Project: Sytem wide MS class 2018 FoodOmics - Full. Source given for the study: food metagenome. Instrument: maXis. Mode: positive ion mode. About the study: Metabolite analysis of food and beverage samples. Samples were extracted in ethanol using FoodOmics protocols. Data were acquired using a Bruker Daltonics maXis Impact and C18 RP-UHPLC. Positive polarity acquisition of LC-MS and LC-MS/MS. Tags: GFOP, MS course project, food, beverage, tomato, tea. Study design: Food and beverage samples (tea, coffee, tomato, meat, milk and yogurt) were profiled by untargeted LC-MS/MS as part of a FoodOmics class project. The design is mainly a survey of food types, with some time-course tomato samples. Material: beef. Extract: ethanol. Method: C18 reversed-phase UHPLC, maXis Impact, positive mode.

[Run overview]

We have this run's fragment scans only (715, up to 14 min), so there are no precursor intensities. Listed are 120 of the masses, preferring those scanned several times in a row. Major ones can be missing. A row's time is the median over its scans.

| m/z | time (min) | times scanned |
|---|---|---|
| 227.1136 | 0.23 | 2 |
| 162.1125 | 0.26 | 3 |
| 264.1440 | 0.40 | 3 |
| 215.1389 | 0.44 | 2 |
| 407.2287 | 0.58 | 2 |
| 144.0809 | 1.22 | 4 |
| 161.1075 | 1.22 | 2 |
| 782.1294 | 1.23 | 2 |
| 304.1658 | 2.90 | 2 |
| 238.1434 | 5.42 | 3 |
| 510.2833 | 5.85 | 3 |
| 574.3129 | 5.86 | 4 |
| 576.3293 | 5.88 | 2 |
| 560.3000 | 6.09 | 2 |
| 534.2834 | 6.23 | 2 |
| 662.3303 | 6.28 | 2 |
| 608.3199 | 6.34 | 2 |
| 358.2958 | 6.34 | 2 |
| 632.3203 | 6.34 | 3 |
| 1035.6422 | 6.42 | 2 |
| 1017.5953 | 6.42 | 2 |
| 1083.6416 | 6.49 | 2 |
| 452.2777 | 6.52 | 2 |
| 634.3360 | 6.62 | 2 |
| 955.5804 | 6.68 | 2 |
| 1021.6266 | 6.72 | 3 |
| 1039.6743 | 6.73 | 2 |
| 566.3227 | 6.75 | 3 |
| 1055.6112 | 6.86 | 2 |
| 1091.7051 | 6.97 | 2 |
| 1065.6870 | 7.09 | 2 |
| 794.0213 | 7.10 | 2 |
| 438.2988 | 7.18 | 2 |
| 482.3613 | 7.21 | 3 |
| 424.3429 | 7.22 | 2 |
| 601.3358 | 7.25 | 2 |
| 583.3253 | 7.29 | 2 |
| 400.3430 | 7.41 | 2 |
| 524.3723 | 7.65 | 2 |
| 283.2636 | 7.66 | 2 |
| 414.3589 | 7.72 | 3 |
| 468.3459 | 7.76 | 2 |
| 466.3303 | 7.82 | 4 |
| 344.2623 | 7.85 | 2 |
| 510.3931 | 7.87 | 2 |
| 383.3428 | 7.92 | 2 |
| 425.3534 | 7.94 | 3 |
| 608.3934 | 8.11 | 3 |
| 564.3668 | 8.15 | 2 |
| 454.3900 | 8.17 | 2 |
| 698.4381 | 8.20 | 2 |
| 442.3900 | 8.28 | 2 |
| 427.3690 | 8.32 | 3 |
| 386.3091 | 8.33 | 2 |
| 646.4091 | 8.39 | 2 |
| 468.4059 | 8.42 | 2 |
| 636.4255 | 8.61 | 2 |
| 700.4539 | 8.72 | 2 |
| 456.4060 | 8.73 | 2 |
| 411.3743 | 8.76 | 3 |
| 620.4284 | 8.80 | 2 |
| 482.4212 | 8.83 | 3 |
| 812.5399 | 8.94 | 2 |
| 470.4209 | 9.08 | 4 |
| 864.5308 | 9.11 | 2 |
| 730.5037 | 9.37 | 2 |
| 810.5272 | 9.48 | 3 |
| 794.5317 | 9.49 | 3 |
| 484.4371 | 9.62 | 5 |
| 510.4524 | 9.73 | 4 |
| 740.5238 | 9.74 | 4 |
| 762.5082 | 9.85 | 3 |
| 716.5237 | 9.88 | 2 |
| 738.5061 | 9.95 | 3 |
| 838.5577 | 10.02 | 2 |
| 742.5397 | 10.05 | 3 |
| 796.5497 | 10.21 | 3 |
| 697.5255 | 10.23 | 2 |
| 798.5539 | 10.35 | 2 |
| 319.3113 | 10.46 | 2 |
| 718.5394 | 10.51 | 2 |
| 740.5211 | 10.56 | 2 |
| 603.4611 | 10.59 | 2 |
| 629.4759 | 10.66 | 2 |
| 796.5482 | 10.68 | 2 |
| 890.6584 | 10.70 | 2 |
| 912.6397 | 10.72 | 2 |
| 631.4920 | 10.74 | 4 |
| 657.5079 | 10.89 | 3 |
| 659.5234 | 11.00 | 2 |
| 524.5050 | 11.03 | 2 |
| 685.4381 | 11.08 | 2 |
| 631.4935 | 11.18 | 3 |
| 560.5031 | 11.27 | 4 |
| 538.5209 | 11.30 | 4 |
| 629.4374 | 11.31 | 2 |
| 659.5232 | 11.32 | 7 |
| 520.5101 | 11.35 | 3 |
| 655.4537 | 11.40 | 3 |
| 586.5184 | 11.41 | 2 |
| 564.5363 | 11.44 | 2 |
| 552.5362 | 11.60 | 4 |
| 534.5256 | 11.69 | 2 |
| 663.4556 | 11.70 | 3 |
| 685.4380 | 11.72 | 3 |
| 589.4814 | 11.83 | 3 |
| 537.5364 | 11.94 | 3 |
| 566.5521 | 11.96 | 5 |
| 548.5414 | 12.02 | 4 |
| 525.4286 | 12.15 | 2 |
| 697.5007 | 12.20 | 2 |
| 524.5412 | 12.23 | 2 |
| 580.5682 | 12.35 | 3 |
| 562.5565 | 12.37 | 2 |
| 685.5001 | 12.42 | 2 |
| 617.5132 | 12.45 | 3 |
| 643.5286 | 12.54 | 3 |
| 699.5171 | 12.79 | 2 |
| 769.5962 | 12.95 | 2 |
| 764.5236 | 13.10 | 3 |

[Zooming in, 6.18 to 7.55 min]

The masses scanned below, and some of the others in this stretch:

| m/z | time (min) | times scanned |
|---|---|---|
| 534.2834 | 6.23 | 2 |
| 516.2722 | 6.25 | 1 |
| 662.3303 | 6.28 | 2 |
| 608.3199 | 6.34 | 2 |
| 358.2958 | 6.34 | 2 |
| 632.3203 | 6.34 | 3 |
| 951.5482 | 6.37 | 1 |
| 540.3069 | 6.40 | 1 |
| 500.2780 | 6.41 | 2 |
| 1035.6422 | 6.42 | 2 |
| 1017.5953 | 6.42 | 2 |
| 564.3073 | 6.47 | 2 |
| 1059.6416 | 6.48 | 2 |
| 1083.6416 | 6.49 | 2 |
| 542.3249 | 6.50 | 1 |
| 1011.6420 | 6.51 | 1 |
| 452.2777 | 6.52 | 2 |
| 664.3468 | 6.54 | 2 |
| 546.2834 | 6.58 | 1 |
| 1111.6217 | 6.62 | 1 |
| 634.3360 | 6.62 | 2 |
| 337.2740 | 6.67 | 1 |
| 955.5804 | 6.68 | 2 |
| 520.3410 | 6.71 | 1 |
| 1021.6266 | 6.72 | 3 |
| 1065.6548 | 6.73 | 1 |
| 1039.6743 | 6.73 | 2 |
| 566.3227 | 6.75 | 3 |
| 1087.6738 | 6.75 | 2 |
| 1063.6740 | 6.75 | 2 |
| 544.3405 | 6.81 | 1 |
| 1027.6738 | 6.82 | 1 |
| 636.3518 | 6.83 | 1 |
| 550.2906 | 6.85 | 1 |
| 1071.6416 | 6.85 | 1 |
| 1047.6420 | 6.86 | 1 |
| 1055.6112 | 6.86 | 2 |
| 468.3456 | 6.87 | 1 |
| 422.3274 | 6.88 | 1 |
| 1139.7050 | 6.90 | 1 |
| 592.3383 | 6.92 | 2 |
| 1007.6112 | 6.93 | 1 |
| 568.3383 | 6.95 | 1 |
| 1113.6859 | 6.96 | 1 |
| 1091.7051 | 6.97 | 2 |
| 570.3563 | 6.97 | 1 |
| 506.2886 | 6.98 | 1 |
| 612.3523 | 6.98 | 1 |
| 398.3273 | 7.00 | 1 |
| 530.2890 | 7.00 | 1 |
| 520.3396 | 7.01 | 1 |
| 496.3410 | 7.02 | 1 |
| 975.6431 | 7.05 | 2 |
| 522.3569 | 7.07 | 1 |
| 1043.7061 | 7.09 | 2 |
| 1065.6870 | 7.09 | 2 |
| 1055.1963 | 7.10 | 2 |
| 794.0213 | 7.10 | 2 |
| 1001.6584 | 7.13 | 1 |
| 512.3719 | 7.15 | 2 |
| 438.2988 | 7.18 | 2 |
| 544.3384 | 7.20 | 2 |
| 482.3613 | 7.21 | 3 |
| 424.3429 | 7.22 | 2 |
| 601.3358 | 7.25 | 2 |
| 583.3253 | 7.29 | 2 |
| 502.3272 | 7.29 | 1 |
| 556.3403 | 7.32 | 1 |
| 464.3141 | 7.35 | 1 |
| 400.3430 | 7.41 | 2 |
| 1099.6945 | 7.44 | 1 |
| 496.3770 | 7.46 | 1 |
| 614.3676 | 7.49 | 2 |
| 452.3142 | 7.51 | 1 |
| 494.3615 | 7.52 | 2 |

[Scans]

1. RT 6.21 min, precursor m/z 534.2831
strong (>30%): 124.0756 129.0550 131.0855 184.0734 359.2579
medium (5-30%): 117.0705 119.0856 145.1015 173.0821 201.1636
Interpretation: By mass alone: 145.1015 C11H13+, 131.0855 C10H11+, 129.0550 C6H9O3+, 119.0856 C9H11+, 117.0705 C9H9+.

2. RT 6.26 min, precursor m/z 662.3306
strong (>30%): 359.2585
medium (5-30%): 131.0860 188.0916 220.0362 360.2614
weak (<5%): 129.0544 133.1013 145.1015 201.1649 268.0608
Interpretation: Likely formula C31H52NO12P ([M+H]+, ion C31H53NO12P+). Class: Glycerophospholipids.
Structure candidates for C31H52NO12P [M+H]+, most likely first:
0.18 CCC=CCC=CCC=CCC=CCC=CCCCC(=O)OC(CO)COP(=O)(O)OCCNCC1(O)OCC(O)C(O)C1O (in silico)
0.05 CCC=CCC=CCC=CCC=CCC=CCCCC(=O)OCC(O)COP(=O)(O)OCCNCC1(O)OCC(O)C(O)C1O (in silico)
0.77 none of these
Peak assignments:
131.0860 C10H11+
188.0916 C8H14NO4+
201.1649 C15H21+
220.0362 C11H8O5+•
359.2585 C23H35O3+

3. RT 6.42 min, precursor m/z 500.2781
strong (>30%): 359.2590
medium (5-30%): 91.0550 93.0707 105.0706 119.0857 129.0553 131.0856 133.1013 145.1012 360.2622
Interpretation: Fragments are those of a lysophosphatidylethanolamine. Mass fits LPE 20:5, C25H42NO7P, as [M+H]+.
Peak assignments:
91.0550 C7H7+
93.0707 C7H9+
105.0706 C8H9+
119.0857 C9H11+
129.0553 C6H9O3+
131.0856 C10H11+
133.1013 C10H13+
145.1012 C11H13+
359.2590 C23H35O3+ loss of C2H8NO4P

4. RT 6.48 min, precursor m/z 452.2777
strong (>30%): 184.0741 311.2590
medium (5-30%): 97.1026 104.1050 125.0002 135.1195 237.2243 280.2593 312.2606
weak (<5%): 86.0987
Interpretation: Ion formula C21H43NO7P+; adduct and structure open. Class: Glycerophospholipids.
Peak assignments:
125.0002 C2H6O4P+
311.2590 C19H35O3+ loss of C2H8NO4P

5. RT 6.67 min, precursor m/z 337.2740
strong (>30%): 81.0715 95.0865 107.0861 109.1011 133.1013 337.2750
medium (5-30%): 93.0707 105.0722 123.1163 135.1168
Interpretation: Likely formula C21H38O4 ([M+H-H2O]+, ion C21H37O3+).
Peak assignments:
93.0707 C7H9+
95.0865 C7H11+
107.0861 C8H11+
109.1011 C8H13+
123.1163 C9H15+
133.1013 C10H13+
135.1168 C10H15+
337.2750 C21H37O3+ precursor

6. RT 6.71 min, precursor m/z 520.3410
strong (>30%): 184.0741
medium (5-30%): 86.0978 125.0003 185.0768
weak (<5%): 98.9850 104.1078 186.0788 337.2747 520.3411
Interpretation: Ion formula C26H51NO7P+; adduct and structure open. Class: Glycerophospholipids.
Peak assignments:
125.0003 C2H6O4P+
520.3411 C26H51NO7P+ precursor

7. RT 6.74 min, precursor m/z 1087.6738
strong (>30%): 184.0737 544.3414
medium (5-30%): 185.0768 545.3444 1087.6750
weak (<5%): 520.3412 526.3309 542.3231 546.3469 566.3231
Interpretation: Ion formula C56H101N2O14P2+; adduct and structure open. Class: Glycerophospholipids.

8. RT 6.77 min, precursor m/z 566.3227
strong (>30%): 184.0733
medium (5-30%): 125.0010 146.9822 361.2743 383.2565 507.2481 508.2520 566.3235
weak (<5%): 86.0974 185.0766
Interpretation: Ion formula C28H50NNaO7P+; adduct and structure open. Class: Glycerophospholipids.
Peak assignments:
86.0974 C5H12N+
146.9822 C2H5NaO4P+
361.2743 C23H37O3+
507.2481 C25H41NaO7P+ loss of C3H9N
566.3235 C28H50NNaO7P+ precursor

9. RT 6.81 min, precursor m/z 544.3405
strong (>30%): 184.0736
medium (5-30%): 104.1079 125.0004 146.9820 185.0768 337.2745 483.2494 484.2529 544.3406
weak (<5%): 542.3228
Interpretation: Probably LPC 20:4, C28H50NO7P, as [M+H]+.
Peak assignments:
104.1079 C5H14NO+
125.0004 C2H6O4P+
337.2745 C21H37O3+
544.3406 C28H51NO7P+ precursor

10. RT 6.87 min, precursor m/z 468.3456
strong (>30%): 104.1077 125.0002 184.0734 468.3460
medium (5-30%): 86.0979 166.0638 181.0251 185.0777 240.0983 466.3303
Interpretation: A weak lead: LPC O-15:0, C23H50NO6P, [M+H]+.
Peak assignments:
104.1077 C5H14NO+
125.0002 C2H6O4P+
166.0638 C5H13NO3P+
468.3460 C23H51NO6P+ precursor

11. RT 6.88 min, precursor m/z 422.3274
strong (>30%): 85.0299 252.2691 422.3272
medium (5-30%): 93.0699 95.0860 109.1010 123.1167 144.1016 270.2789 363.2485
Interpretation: Tentative composition C25H44NO4+.
Peak assignments:
93.0699 C7H9+
95.0860 C7H11+
109.1010 C8H13+
123.1167 C9H15+
144.1016 C7H14NO2+
252.2691 C17H34N+ loss of C8H10O4
270.2789 C17H36NO+ loss of C8H8O3
422.3272 C25H44NO4+ precursor

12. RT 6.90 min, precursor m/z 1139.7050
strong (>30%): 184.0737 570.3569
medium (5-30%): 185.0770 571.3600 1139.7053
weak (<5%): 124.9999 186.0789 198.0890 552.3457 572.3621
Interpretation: Tentative composition C60H105N2O14P2+. Class: Glycerophospholipids.

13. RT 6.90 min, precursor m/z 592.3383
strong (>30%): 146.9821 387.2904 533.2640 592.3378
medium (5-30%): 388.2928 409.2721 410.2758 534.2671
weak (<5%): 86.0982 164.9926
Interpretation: Probably LPC 22:5, C30H52NO7P, as [M+Na]+.
Peak assignments:
146.9821 C2H5NaO4P+
164.9926 C2H7NaO5P+
387.2904 C25H39O3+
533.2640 C27H43NaO7P+ loss of C3H9N
592.3378 C30H52NNaO7P+ precursor

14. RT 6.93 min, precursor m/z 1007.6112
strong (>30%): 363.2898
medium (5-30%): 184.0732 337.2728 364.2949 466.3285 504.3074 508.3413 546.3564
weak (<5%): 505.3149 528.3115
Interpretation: Probably LPE 20:3, C25H46NO7P, as [2M+H]+. Another ion of the same compound would help confirm this.
Peak assignments:
363.2898 C23H39O3+
466.3285 C23H49NO6P+

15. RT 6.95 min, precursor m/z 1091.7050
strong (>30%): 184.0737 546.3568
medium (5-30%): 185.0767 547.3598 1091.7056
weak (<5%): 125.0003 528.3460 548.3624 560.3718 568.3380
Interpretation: Probably LPC 20:3, C28H52NO7P, as [2M+H]+. Another ion of the same compound would help confirm this.

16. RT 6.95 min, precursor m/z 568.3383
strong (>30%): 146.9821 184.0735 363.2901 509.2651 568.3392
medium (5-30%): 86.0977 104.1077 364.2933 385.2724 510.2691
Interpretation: Comes out with scan 15, and together they fit one molecule, C28H52NO7P, as [2M+H]+ there and [M+Na]+ here. So this ion is probably C28H52NNaO7P+.
Peak assignments:
104.1077 C5H14NO+
146.9821 C2H5NaO4P+
363.2901 C23H39O3+
509.2651 C25H43NaO7P+ loss of C3H9N
568.3392 C28H52NNaO7P+ precursor

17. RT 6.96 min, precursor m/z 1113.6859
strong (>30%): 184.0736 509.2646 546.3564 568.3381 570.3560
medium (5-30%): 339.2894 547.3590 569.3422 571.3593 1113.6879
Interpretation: Elutes with scan 15, and together they fit one molecule, C28H52NO7P, as [2M+H]+ there and [2M+Na]+ here. So this ion is probably C56H104N2NaO14P2+.

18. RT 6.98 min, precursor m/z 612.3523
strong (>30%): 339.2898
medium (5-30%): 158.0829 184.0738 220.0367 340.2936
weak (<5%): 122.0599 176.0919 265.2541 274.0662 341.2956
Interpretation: Tentative composition C28H55NO11P+.
Peak assignments:
176.0919 C7H14NO4+
220.0367 C7H11NO5P+
339.2898 C21H39O3+

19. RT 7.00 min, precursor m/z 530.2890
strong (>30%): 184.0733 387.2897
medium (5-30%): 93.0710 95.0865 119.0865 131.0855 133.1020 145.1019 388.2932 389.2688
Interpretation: Tentative composition C26H45NO8P+. Class: Glycerophospholipids.
Peak assignments:
93.0710 C7H9+
95.0865 C7H11+
119.0865 C9H11+
131.0855 C10H11+
133.1020 C10H13+
145.1019 C11H13+
387.2897 C25H39O3+ loss of CH6NO5P
389.2688 C24H37O4+ loss of C2H8NO4P

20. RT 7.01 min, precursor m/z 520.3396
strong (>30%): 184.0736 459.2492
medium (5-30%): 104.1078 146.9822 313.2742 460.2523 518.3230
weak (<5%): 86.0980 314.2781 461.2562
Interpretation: Ion formula C26H51NO7P+; adduct and structure open. Much of the strong signal is not assigned to this ion.

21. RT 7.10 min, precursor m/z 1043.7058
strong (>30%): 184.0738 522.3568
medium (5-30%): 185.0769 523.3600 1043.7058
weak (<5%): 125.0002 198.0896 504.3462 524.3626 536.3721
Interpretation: Ion formula C52H105N2O14P2+; adduct and structure open.

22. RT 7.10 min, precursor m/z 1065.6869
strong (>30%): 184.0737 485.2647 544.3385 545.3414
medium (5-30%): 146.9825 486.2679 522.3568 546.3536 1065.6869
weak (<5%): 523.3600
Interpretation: Ion formula C52H104N2NaO14P2+; adduct and structure open. Much of the strong signal is not assigned to this ion.

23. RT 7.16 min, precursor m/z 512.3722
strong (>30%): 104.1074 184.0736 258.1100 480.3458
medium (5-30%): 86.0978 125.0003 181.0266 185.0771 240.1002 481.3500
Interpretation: Likely formula C25H54NO7P ([M+H]+, ion C25H55NO7P+). Class: Glycerophospholipids.
Structure candidates for C25H54NO7P [M+H]+, most likely first:
0.23 1-O-(2-methoxyhexadecyl)-glycerol-3-phosphocholine, CCCCCCCCCCCCCCC(COCC(O)COP(=O)([O-])OCC[N+](C)(C)C)OC
0.13 CCCCCCCCCCCCCCCC(OC)OCC(O)COP(=O)([O-])OCC[N+](C)(C)C (in silico)
0.64 none of these
Peak assignments:
104.1074 C5H14NO+
125.0003 C2H6O4P+
181.0266 C5H10O5P+
240.1002 C8H19NO5P+
258.1100 C8H21NO6P+
480.3458 C24H51NO6P+ loss of CH4O

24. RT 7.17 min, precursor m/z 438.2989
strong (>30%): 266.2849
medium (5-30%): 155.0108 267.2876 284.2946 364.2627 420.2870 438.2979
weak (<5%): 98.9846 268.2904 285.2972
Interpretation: LPE O-16:1, C21H44NO6P, [M+H]+ (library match). Class: ether lysophosphatidylethanolamine.
Peak assignments:
98.9846 H4O4P+
155.0108 C3H8O5P+
266.2849 C18H36N+ loss of C3H9O6P
284.2946 C18H38NO+ loss of C3H7O5P
364.2627 C18H39NO4P+ loss of C3H6O2
420.2870 C21H43NO5P+ loss of H2O
438.2979 C21H45NO6P+ precursor

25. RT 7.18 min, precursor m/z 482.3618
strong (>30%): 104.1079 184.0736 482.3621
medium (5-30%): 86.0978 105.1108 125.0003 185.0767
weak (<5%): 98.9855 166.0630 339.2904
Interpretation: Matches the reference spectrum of LPC O-16:0: C24H52NO6P, ion [M+H]+. Class: ether lysophosphatidylcholine.
Peak assignments:
104.1079 C5H14NO+
125.0003 C2H6O4P+
166.0630 C5H13NO3P+
482.3621 C24H53NO6P+ precursor

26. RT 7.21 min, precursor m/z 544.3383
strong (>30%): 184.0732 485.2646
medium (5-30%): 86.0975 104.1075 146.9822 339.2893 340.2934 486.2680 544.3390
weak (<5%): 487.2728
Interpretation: Likely formula C26H52NO7P ([M+Na]+, ion C26H52NNaO7P+). Class: Glycerophospholipids.
Peak assignments:
86.0975 C5H12N+
104.1075 C5H14NO+
146.9822 C2H5NaO4P+
485.2646 C23H43NaO7P+ loss of C3H9N
544.3390 C26H52NNaO7P+ precursor

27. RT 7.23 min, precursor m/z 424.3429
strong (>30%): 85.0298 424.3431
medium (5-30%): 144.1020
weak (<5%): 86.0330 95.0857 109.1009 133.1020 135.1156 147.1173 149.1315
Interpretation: Ion formula C25H46NO4+; adduct and structure open.

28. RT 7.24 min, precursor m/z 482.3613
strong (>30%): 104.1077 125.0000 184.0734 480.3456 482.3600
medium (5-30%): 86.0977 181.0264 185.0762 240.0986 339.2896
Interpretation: Level 3: C24H52NO6P | [M+H]+ | LPC O-16:0 or isomer. (ether lysophosphatidylcholine).
Peak assignments:
104.1077 C5H14NO+
125.0000 C2H6O4P+
482.3600 C24H53NO6P+ precursor

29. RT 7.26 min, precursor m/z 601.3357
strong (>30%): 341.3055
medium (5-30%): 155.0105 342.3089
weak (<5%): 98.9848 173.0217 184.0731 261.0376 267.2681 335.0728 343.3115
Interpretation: Probably LPI 18:0, C27H53O12P, as [M+H]+.
Peak assignments:
155.0105 C3H8O5P+
341.3055 C21H41O3+

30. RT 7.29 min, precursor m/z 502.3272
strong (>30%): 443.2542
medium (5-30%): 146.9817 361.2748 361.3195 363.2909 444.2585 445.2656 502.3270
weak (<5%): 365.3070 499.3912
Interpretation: Likely formula C24H50NO6P ([M+Na]+, ion C24H50NNaO6P+). Class: Glycerophospholipids.
Peak assignments:
146.9817 C2H5NaO4P+
361.2748 C23H37O3+
363.2909 C23H39O3+
365.3070 C23H41O3+
443.2542 C21H41NaO6P+ loss of C3H9N
502.3270 C24H50NNaO6P+ precursor

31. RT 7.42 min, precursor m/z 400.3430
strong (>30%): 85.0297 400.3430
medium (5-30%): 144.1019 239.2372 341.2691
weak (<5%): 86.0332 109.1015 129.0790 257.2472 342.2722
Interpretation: Ion formula C23H46NO4+; adduct and structure open.

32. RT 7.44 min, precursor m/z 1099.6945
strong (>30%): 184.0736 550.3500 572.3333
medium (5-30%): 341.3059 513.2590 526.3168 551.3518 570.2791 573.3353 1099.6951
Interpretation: Ion formula C54H105N2O16P2+; adduct and structure open. Another ion of the same compound would help confirm this. Much of the strong signal is not assigned to this ion.

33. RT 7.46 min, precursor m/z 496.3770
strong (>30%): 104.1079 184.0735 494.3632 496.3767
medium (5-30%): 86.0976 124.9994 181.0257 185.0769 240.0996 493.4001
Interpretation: Probably LPC O-17:0, C25H54NO6P, as [M+H]+.
Peak assignments:
86.0976 C5H12N+
104.1079 C5H14NO+
124.9994 C2H6O4P+
181.0257 C5H10O5P+
240.0996 C8H19NO5P+
496.3767 C25H55NO6P+ precursor

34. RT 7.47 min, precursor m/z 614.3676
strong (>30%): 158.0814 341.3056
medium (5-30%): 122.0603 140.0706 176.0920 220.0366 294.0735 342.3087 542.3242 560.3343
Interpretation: Neutral losses: 3 H2O to 560.3343. By mass alone: 158.0814 C7H12NO3+, 122.0603 C7H8NO+.

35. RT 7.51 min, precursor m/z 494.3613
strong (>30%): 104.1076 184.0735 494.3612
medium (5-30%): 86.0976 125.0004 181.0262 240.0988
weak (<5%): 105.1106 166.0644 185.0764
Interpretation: Likely formula C25H52NO6P ([M+H]+, ion C25H53NO6P+). Class: Glycerophospholipids.
Peak assignments:
86.0976 C5H12N+
104.1076 C5H14NO+
125.0004 C2H6O4P+
181.0262 C5H10O5P+
494.3612 C25H53NO6P+ precursor

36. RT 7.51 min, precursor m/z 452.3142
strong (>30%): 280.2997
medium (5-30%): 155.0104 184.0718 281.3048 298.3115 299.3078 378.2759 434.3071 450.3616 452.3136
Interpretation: Probably LPE O-17:1, C22H46NO6P, as [M+H]+.
Peak assignments:
155.0104 C3H8O5P+
280.2997 C19H38N+ loss of C3H9O6P
298.3115 C19H40NO+ loss of C3H7O5P
378.2759 C19H41NO4P+ loss of C3H6O2
452.3136 C22H47NO6P+ precursor

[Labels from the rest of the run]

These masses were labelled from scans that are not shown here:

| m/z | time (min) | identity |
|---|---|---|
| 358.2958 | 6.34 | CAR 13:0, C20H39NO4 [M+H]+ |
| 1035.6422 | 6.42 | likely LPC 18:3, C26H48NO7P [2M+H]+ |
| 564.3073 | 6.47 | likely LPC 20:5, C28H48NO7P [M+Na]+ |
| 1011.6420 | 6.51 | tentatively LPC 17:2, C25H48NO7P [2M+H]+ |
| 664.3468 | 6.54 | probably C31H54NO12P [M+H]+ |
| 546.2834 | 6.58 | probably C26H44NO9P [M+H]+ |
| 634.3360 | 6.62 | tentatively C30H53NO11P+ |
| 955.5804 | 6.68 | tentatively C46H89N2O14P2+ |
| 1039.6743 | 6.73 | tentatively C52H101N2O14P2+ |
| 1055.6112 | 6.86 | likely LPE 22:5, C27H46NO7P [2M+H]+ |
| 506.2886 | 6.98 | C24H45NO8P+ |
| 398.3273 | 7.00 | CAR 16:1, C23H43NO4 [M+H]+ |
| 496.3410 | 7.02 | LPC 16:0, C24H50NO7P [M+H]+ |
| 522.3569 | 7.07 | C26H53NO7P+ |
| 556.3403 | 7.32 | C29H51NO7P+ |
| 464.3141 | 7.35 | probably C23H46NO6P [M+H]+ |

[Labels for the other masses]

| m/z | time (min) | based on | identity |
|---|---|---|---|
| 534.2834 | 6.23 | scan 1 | unlabelled |
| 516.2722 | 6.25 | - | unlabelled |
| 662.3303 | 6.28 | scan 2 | probably C31H52NO12P [M+H]+ |
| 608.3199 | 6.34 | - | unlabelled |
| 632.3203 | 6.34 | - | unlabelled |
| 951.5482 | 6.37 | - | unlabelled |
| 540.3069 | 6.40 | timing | probably [M+Na]+ of the molecule that gives 1035.6422 (likely LPC 18:3) |
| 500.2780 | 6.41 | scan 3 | LPE 20:5, C25H42NO7P [M+H]+ |
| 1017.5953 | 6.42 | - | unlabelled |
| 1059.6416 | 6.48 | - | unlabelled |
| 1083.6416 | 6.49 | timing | probably [2M+H]+ of the molecule that gives 564.3073 (likely LPC 20:5) |
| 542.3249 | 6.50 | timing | probably [M+H]+ of the molecule that gives 564.3073 (likely LPC 20:5) |
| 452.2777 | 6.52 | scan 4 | C21H43NO7P+ |
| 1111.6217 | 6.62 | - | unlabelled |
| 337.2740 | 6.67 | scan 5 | probably C21H38O4 [M+H-H2O]+ |
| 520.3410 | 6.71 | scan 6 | C26H51NO7P+ |
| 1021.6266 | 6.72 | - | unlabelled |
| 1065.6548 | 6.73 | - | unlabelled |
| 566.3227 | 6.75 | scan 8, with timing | probably [M+Na]+ of the molecule that gives 544.3405 (likely LPC 20:4) |
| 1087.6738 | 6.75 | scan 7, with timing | probably [2M+H]+ of the molecule that gives 544.3405 (likely LPC 20:4) |
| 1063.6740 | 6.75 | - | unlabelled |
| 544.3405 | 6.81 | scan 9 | likely LPC 20:4, C28H50NO7P [M+H]+ |
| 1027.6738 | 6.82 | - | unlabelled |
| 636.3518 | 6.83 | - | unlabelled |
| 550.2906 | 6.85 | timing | probably [M+Na]+ of the molecule that gives 1055.6112 (likely LPE 22:5) |
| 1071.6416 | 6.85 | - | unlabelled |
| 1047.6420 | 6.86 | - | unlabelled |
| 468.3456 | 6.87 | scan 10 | tentatively LPC O-15:0, C23H50NO6P [M+H]+ |
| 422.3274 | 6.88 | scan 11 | tentatively C25H44NO4+ |
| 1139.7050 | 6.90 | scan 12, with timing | probably [2M+H]+ of the molecule that gives 592.3383 (likely LPC 22:5) |
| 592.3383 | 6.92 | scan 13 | likely LPC 22:5, C30H52NO7P [M+Na]+ |
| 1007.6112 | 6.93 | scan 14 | likely LPE 20:3, C25H46NO7P [2M+H]+ |
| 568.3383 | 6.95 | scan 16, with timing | probably [M+Na]+ of the molecule that gives 1091.7051 (likely LPC 20:3) |
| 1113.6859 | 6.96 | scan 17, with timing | probably [2M+Na]+ of the molecule that gives 1091.7051 (likely LPC 20:3) |
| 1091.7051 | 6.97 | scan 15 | likely LPC 20:3, C28H52NO7P [2M+H]+ |
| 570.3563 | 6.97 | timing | probably [M+H]+ of the molecule that gives 592.3383 (likely LPC 22:5) |
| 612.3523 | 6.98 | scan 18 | tentatively C28H55NO11P+ |
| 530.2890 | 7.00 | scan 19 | tentatively C26H45NO8P+ |
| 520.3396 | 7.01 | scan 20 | probably C26H51NO7P+ (the spectrum may be mixed) |
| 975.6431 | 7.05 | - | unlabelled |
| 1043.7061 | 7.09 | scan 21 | probably C52H105N2O14P2+ |
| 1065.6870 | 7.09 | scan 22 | probably C52H104N2NaO14P2+ (the spectrum may be mixed) |
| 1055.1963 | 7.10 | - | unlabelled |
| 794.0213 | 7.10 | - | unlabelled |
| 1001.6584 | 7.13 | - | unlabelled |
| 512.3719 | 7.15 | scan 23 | probably C25H54NO7P [M+H]+ |
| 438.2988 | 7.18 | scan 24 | putatively LPE O-16:1, C21H44NO6P [M+H]+ |
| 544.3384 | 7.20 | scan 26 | probably C26H52NO7P [M+Na]+ |
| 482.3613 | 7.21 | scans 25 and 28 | putatively LPC O-16:0, C24H52NO6P [M+H]+ |
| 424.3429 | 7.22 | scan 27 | probably C25H46NO4+ |
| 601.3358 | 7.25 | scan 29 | likely LPI 18:0, C27H53O12P [M+H]+ |
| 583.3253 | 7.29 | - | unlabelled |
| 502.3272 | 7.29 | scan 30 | probably C24H50NO6P [M+Na]+ |
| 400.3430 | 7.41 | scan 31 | probably C23H46NO4+ |
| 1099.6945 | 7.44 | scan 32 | probably C54H105N2O16P2+ (the spectrum may be mixed) |
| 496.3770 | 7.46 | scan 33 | likely LPC O-17:0, C25H54NO6P [M+H]+ |
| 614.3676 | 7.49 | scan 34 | unlabelled |
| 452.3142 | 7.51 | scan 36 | likely LPE O-17:1, C22H46NO6P [M+H]+ |
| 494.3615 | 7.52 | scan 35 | probably C25H52NO6P [M+H]+ |

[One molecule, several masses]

- At 6.42 min, 2 masses probably come from one molecule, likely LPC 18:3 (C26H48NO7P): 1035.6422 [2M+H]+ and 540.3069 [M+Na]+.
- At 6.47 min, 3 masses probably come from one molecule, likely LPC 20:5 (C28H48NO7P): 564.3073 [M+Na]+, 542.3249 [M+H]+ and 1083.6416 [2M+H]+.
- At 6.81 min, 3 masses probably come from one molecule, likely LPC 20:4 (C28H50NO7P): 544.3405 [M+H]+, 566.3227 [M+Na]+ and 1087.6738 [2M+H]+.
- At 6.86 min, 2 masses probably come from one molecule, likely LPE 22:5 (C27H46NO7P): 1055.6112 [2M+H]+ and 550.2906 [M+Na]+.
- At 6.92 min, 3 masses probably come from one molecule, likely LPC 22:5 (C30H52NO7P): 592.3383 [M+Na]+, 570.3563 [M+H]+ and 1139.7050 [2M+H]+.
- At 6.97 min, 3 masses probably come from one molecule, likely LPC 20:3 (C28H52NO7P): 1091.7051 [2M+H]+, 568.3383 [M+Na]+ and 1113.6859 [2M+Na]+.